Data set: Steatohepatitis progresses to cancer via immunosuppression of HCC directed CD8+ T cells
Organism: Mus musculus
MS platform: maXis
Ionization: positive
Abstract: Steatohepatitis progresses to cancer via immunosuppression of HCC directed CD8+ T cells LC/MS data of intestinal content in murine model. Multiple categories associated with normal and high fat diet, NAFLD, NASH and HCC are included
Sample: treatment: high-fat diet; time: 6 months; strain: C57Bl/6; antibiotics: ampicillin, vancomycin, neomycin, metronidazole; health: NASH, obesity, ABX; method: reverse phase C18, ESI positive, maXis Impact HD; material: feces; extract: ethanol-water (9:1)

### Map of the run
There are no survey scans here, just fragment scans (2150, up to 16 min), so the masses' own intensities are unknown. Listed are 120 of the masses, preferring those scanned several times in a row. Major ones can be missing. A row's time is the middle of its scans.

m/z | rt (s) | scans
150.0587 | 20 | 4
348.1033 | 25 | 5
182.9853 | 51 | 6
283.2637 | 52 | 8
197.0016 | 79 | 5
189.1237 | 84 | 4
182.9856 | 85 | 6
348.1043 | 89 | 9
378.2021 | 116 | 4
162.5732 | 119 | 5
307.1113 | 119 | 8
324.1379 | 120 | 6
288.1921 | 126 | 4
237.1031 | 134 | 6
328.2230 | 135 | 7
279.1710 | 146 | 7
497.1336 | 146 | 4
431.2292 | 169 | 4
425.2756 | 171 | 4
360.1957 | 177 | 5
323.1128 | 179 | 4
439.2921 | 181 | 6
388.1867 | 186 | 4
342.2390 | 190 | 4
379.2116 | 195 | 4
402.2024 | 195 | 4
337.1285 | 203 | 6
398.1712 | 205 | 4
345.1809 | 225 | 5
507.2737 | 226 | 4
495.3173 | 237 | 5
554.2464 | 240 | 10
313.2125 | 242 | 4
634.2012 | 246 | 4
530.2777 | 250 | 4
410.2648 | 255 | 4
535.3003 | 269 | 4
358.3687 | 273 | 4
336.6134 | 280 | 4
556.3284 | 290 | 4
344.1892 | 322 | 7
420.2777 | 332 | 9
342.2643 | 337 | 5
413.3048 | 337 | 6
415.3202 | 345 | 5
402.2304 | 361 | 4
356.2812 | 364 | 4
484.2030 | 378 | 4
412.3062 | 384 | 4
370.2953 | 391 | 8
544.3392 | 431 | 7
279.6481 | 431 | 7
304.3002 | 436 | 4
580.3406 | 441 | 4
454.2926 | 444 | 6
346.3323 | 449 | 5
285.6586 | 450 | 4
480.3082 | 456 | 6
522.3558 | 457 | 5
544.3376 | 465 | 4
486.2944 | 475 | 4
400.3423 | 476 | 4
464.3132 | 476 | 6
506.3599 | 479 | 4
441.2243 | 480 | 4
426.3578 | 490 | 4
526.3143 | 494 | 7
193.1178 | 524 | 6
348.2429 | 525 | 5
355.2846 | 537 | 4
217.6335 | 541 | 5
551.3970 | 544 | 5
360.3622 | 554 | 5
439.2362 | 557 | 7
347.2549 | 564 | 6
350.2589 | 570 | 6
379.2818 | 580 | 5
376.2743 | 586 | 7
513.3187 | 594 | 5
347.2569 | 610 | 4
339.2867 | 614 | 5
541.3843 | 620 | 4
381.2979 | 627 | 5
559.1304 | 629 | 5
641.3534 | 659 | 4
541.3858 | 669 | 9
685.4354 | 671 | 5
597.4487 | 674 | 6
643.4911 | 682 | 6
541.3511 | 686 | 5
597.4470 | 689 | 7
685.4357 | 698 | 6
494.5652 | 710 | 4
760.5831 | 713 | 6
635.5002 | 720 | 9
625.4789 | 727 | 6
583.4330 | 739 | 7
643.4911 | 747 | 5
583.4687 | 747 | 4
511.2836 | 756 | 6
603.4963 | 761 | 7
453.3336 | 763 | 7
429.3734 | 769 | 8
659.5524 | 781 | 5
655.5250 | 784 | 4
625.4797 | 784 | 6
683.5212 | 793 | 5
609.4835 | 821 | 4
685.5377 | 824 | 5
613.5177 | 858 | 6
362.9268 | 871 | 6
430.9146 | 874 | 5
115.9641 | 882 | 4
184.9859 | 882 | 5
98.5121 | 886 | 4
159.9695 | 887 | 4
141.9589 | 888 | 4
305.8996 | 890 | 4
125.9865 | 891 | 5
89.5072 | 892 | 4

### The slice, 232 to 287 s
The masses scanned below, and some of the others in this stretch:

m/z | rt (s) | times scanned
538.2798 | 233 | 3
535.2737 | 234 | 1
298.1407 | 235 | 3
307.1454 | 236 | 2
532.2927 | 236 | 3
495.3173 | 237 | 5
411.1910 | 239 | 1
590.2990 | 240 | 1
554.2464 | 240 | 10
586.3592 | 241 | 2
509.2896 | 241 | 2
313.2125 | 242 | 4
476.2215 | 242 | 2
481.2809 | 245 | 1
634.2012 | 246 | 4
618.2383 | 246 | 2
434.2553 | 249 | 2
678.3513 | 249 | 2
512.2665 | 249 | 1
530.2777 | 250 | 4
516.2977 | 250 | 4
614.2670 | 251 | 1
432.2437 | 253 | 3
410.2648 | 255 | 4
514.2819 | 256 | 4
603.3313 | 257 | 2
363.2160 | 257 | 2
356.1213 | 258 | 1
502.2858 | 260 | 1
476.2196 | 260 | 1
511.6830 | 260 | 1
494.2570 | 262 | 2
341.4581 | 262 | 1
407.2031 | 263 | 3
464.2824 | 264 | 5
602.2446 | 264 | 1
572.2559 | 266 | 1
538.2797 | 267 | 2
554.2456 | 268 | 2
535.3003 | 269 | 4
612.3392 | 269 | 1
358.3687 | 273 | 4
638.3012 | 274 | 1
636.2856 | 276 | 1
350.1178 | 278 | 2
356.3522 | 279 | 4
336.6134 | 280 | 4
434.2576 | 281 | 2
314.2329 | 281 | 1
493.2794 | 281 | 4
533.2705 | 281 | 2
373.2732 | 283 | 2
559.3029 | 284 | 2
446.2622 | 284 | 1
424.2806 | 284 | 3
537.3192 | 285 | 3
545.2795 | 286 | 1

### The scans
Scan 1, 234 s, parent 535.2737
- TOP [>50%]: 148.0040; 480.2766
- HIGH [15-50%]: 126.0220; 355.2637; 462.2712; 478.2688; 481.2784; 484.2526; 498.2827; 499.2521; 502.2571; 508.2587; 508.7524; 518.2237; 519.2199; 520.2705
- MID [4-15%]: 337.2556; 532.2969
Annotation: Losses from the precursor: HCN to 508.2587, 2 H2O to 499.2521.

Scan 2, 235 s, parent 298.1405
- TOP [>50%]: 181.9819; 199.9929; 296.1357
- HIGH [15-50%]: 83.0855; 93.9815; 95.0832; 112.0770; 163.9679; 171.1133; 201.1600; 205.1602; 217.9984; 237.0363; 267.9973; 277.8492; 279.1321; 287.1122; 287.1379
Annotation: Low-mass fragments fit 112.0770 C6H10NO+, 83.0855 C6H11+.

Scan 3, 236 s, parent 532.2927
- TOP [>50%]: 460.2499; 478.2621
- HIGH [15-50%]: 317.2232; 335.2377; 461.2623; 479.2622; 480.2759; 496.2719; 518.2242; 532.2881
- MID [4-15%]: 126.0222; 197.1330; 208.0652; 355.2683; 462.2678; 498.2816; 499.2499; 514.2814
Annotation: Likely formula C26H45NO8S ([M+H]+, ion C26H46NO8S+). Likely class: Steroids and steroid derivatives.
Chance of each structure for C26H45NO8S [M+H]+: CC(CCC(=O)NCCS(=O)(=O)O)C1CCC2C3C(O)CC4C(O)C(O)CCC4(C)C3CC(O)C12C: 0.05; CC(CCC(=O)NCCS(=O)(=O)O)C1CCC2C3C(O)C(O)C4CC(O)CCC4(C)C3CC(O)C12C (in silico): 0.04; CC(CCC(=O)NCCS(=O)(=O)O)C1CCC2(O)C3C(O)CC4CC(O)CC(O)C4(C)C3CCC12C: 0.04; not listed: 0.87
Peaks: 532.2881 = precursor; 514.2814 = C26H44NO7S+ (H2O lost); 496.2719 = C26H42NO6S+ (2 H2O lost); 479.2622 = C23H43O8S+ (C3H3N lost); 478.2621 = C26H40NO5S+ (3 H2O lost); 460.2499 = C26H38NO4S+; 355.2683 = C21H39O2S+; 317.2232 = C24H29+; 208.0652 = C7H14NO4S+; 197.1330 = C15H17+; 126.0222 = C2H8NO3S+

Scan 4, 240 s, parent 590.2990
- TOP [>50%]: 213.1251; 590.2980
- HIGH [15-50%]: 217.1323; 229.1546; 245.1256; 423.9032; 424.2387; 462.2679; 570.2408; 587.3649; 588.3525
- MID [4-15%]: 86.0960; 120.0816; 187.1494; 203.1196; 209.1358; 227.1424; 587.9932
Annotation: Likely formula C29H43N5O6S ([M+H]+, ion C29H44N5O6S+). A better scan would help confirm this.
Peaks: 590.2980 = precursor; 245.1256 = C9H17N4O4+; 229.1546 = C11H21N2O3+; 227.1424 = C16H19O+; 217.1323 = C13H17N2O+; 209.1358 = C13H21S+; 120.0816 = C8H10N+; 86.0960 = C5H12N+

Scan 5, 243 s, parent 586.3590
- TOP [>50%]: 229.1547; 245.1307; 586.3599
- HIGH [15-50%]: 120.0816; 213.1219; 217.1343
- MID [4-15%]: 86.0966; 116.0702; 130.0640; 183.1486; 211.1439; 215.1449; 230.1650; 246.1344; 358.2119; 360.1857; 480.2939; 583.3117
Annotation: Low-mass fragments fit 116.0702 C5H10NO2+, 86.0966 C5H12N+.

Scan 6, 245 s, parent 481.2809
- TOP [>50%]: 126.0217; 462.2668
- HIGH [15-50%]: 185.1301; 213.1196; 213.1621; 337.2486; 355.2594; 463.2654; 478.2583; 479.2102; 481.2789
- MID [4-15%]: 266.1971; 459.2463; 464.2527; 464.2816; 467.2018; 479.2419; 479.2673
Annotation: Losses from the precursor: NH3 to 464.2527. Ranked ion formulas (unconfirmed): C27H37N4O4+ 0.25.

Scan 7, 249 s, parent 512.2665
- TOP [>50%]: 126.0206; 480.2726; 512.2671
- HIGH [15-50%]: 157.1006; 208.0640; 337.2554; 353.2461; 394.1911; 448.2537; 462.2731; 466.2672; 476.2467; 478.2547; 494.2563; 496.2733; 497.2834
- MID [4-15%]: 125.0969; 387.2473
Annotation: Ion formula probably C26H42NO7S+. Likely class: Steroids and steroid derivatives.
Peaks: 512.2671 = precursor; 494.2563 = C26H40NO6S+ (H2O lost); 476.2467 = C26H38NO5S+ (2 H2O lost); 448.2537 = C25H38NO4S+ (CH2O2 + H2O lost); 394.1911 = C17H32NO7S+; 353.2461 = C24H33O2+; 208.0640 = C7H14NO4S+; 157.1006 = C12H13+; 126.0206 = C2H8NO3S+; 125.0969 = C8H13O+

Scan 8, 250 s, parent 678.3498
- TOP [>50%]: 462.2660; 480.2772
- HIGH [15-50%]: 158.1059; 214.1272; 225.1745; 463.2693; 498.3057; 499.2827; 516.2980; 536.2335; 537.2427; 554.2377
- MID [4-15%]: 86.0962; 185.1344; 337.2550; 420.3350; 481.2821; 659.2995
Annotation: [M+H]+ of C32H55NO12S; a weak lead is CC(CCC(=O)NCCS(=O)(=O)O)C1CCC2C3C(O)CC4CC(OC5OC(CO)C(O)C(O)C5O)CCC4(C)C3CC(O)C12C or something close to it. A better scan would help confirm this.
Chance of each structure for C32H55NO12S [M+H]+: CC(CCC(=O)NCCS(=O)(=O)O)C1CCC2C3C(O)CC4CC(OC5OC(CO)C(O)C(O)C5O)CCC4(C)C3CC(O)C12C: 0.10; not listed: 0.90
Peaks: 516.2980 = C26H46NO7S+; 499.2827 = C30H43O4S+; 462.2660 = C22H40NO9+; 420.3350 = C22H46NO6+; 214.1272 = C11H20NOS+; 185.1344 = C11H21S+; 86.0962 = C5H12N+

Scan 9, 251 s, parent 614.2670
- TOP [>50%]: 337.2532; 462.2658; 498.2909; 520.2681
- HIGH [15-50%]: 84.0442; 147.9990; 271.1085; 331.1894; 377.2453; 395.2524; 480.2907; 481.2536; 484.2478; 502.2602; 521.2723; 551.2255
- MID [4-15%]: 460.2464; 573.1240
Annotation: Ion formula C26H48NO11S2+; adduct and structure open. This ion alone may not settle the call.
Peaks: 331.1894 = C20H27O4+; 84.0442 = C4H6NO+

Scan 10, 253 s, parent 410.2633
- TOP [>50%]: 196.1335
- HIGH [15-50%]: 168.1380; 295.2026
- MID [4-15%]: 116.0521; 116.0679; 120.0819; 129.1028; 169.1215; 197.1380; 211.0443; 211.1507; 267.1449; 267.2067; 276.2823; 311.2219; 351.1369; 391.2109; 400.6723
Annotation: Likely formula C21H35N3O5 ([M+H]+, ion C21H36N3O5+). Likely class: Carboxylic acids and derivatives. A better scan would help confirm this.
Peaks: 311.2219 = C18H31O4+ (C3H5N3O lost); 295.2026 = C16H27N2O3+; 267.2067 = C15H27N2O2+; 196.1335 = C11H18NO2+; 169.1215 = C10H17O2+; 168.1380 = C10H18NO+; 129.1028 = C6H13N2O+; 120.0819 = C8H10N+

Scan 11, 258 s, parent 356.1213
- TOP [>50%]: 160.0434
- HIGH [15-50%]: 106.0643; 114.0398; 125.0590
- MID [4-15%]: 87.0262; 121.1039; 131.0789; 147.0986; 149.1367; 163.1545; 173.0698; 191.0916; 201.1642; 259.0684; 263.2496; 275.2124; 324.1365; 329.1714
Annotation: Low-mass fragments fit 163.1545 C6H19N4O+.

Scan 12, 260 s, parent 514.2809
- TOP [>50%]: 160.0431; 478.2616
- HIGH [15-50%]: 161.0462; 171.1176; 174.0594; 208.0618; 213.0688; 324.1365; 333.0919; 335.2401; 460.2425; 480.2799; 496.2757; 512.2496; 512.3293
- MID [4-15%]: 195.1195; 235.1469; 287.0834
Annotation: Ion formula C26H44NO7S+; adduct and structure open. A better scan would help confirm this.
Chance of each structure for C26H43NO7S [M+H]+: 7-oxo-taurodeoxycholate, CC(CCC(=O)NCCS(=O)(=O)O)C1CCC2C3C(=O)CC4CC(O)CCC4(C)C3CC(O)C12C: 0.24; CC(CCC(=O)C(CN)S(=O)(=O)O)C1CCC2C3C(=O)CC4CC(O)CCC4(C)C3CC(O)C12C: 0.03; not listed: 0.73
Peaks: 496.2757 = C26H42NO6S+ (H2O lost); 478.2616 = C26H40NO5S+ (2 H2O lost); 235.1469 = C18H19+; 213.0688 = C17H9+; 195.1195 = C12H19S+; 174.0594 = C7H12NO2S+; 171.1176 = C13H15+; 160.0431 = C6H10NO2S+

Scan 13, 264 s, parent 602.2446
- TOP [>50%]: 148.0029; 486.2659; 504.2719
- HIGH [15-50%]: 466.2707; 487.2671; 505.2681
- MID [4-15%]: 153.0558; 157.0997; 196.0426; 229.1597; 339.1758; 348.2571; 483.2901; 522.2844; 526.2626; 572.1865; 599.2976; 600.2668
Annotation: Likely Taurochenodeoxycholic acid 3-sulfate, CC(CCC(=O)NCCS(=O)(=O)O)C1CCC2C3C(O)CC4CC(OS(=O)(=O)O)CCC4(C)C3CCC12C or a close isomer (C26H45NO9S2, [M+Na]+). Likely class: Steroids and steroid derivatives.
Chance of each structure for C26H45NO9S2 [M+Na]+: Taurochenodeoxycholic acid 3-sulfate, CC(CCC(=O)NCCS(=O)(=O)O)C1CCC2C3C(O)CC4CC(OS(=O)(=O)O)CCC4(C)C3CCC12C: 0.14; Taurochenodeoxycholic acid 7-sulfate, CC(CCC(=O)NCCS(=O)(=O)O)C1CCC2C3C(OS(=O)(=O)O)CC4CC(O)CCC4(C)C3CCC12C: 0.13; taurodeoxycholic acid 3-sulfate, CC(CCC(=O)NCCS(=O)(=O)O)C1CCC2C3CCC4CC(OS(=O)(=O)O)CCC4(C)C3CC(O)C12C: 0.06; not listed: 0.67
Peaks: 522.2844 = C26H45NNaO6S+ (SO3 lost); 505.2681 = C25H45O6S2+ (CNNaO3 lost); 504.2719 = C26H43NNaO5S+ (H2O4S lost); 348.2571 = C18H38NO3S+; 196.0426 = C9H10NO2S+; 153.0558 = C8H9O3+

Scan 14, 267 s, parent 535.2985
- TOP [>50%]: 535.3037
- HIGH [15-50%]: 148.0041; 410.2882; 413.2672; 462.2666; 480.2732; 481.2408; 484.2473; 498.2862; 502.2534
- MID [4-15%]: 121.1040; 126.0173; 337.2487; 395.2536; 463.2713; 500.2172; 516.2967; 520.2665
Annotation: Ion formula probably C25H47N2O8S+. A better scan would help confirm this.
Chance of each structure for C25H46N2O8S [M+H]+: C[N+](C)(C)CC(CC(=O)[O-])OC(=O)CCCCCCCC=CCCCCCC(=O)NCCS(=O)(=O)O (in silico): 0.13; not listed: 0.87
Peaks: 535.3037 = precursor; 410.2882 = C23H40NO5+; 126.0173 = C5H4NO3+

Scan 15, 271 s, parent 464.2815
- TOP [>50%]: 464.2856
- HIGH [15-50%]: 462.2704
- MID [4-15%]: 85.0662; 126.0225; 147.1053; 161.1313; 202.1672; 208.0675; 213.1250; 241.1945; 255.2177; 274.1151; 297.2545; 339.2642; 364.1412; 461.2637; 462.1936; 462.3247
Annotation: Ion formula probably C26H42NO4S+. May be an in-source fragment.
Peaks: 464.2856 = precursor; 297.2545 = C22H33+; 241.1945 = C18H25+; 213.1250 = C15H17O+; 161.1313 = C12H17+; 126.0225 = C2H8NO3S+; 85.0662 = C5H9O+

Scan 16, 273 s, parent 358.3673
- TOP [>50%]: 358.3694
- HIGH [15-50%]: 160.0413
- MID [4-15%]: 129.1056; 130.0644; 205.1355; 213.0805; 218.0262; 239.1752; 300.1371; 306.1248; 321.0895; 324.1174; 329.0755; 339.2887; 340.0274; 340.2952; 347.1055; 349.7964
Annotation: Ion formula probably C22H48NO2+. A better scan would help confirm this.

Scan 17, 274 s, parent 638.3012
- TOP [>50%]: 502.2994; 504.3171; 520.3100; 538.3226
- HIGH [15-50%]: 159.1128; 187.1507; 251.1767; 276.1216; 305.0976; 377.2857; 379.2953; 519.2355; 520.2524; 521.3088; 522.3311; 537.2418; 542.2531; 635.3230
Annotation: No annotation.

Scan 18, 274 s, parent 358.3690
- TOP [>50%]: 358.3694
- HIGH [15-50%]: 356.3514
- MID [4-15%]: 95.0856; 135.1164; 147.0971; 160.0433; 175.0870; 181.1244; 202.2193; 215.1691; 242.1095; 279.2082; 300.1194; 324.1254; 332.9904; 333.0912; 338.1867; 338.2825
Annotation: Ion formula probably C22H48NO2+. A better scan would help confirm this.

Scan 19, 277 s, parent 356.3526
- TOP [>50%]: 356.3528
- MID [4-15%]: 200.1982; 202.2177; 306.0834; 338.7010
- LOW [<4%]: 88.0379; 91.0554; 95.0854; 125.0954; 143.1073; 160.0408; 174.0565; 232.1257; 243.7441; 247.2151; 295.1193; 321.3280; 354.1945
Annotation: Ion formula probably C22H46NO2+. A better scan would help confirm this.

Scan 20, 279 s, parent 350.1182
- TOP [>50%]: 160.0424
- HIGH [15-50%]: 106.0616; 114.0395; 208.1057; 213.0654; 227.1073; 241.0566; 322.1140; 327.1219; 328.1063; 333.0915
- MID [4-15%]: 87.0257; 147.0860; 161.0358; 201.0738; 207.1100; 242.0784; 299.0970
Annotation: [M+H]+ of C16H19N3O4S; a weak lead is Ampicillin, CC1(C)SC2C(NC(=O)C(N)c3ccccc3)C(=O)N2C1C(=O)O or something close to it.
Peaks: 333.0915 = C16H17N2O4S+ (NH3 lost); 227.1073 = C15H15O2+; 213.0654 = C12H9N2O2+; 208.1057 = C10H14N3O2+; 201.0738 = C13H13S+; 161.0358 = C8H5N2O2+; 160.0424 = C6H10NO2S+; 87.0257 = C4H7S+

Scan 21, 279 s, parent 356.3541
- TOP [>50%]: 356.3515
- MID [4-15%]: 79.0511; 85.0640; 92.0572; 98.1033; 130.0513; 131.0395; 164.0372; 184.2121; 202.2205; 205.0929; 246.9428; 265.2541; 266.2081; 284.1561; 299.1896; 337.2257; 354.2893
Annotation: Ion formula probably C22H46NO2+. A better scan would help confirm this.

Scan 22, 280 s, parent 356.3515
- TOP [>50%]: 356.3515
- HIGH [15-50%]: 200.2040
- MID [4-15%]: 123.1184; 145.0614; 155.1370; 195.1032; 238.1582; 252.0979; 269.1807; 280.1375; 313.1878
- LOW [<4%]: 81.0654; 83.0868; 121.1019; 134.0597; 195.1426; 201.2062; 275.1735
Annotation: Ion formula probably C22H46NO2+. A better scan would help confirm this.

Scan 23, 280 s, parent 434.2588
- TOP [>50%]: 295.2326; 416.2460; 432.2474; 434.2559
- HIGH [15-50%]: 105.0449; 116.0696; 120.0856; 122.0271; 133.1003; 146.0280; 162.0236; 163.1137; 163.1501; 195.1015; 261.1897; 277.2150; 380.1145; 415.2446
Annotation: Losses from the precursor: H2O to 416.2460. Low-mass fragments fit 116.0696 C5H10NO2+.

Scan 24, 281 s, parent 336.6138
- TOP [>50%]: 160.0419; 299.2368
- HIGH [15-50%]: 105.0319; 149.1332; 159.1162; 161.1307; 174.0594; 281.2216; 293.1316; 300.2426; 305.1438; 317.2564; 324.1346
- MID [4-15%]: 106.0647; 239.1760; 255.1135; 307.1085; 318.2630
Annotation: No confident match or formula.

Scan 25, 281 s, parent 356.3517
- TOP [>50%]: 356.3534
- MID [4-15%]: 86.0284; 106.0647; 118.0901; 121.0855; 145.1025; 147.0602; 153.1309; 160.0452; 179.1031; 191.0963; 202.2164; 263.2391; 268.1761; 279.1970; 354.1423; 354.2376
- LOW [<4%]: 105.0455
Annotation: Ion formula C22H46NO2+; adduct and structure open. A better scan would help confirm this.

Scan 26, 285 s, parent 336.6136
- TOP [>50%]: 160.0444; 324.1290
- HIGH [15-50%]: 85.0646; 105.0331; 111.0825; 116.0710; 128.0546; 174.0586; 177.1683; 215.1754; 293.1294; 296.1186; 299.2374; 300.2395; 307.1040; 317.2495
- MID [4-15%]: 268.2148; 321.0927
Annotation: Low-mass fragments fit 116.0710 C5H10NO2+.

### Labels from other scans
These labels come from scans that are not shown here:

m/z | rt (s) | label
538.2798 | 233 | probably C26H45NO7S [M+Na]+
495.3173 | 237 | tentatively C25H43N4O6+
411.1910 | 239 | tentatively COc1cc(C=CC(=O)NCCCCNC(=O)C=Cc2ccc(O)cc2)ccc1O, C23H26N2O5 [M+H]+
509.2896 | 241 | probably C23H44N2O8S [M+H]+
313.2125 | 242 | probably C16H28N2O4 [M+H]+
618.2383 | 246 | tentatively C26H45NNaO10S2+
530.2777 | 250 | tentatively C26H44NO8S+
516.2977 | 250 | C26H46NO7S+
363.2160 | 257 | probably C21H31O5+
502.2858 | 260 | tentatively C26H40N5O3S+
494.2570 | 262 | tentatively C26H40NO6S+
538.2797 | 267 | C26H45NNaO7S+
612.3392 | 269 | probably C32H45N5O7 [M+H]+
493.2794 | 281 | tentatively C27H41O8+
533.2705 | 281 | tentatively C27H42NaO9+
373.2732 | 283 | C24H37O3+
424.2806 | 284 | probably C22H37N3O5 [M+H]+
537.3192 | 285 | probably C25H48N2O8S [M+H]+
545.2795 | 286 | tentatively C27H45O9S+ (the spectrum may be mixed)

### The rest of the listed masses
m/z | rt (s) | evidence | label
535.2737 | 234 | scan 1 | not assigned
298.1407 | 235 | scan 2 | not assigned
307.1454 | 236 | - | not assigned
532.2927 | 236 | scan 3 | probably C26H45NO8S [M+H]+
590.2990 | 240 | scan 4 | probably C29H43N5O6S [M+H]+
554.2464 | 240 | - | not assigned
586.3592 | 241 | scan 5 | not assigned
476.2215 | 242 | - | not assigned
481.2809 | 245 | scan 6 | not assigned
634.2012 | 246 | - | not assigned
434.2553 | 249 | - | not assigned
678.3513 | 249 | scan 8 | tentatively CC(CCC(=O)NCCS(=O)(=O)O)C1CCC2C3C(O)CC4CC(OC5OC(CO)C(O)C(O)C5O)CCC4(C)C3CC(O)C12C or an isomer, C32H55NO12S [M+H]+
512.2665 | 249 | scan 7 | tentatively C26H42NO7S+
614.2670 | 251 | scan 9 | probably C26H48NO11S2+
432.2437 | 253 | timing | probably [M+Na]+ of the molecule that gives 410.2648 (C21H35N3O5)
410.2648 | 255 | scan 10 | probably C21H35N3O5 [M+H]+
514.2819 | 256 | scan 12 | probably C26H44NO7S+
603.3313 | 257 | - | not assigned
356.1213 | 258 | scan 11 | not assigned
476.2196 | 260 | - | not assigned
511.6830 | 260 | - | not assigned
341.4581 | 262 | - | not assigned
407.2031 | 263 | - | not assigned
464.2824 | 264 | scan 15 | tentatively C26H42NO4S+
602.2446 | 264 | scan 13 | likely Taurochenodeoxycholic acid 3-sulfate or an isomer, C26H45NO9S2 [M+Na]+
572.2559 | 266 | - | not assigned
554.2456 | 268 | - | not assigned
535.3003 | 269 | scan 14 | tentatively C25H47N2O8S+
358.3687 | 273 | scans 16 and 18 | tentatively C22H48NO2+
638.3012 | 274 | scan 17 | not assigned
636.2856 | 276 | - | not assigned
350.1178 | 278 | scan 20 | tentatively Ampicillin or an isomer, C16H19N3O4S [M+H]+
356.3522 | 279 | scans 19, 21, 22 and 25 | tentatively C22H46NO2+
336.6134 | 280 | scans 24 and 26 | not assigned
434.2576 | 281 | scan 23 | not assigned
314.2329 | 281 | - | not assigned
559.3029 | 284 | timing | probably [M+Na]+ of the molecule that gives 537.3192 (C25H48N2O8S)
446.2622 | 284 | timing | probably [M+Na]+ of the molecule that gives 424.2806 (C22H37N3O5)

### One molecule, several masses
- At 255 s, 2 masses probably come from one molecule, C21H35N3O5: 410.2648 [M+H]+ and 432.2437 [M+Na]+.
- At 284 s, 2 masses probably come from one molecule, C22H37N3O5: 424.2806 [M+H]+ and 446.2622 [M+Na]+.
- At 285 s, 2 masses probably come from one molecule, C25H48N2O8S: 537.3192 [M+H]+ and 559.3029 [M+Na]+.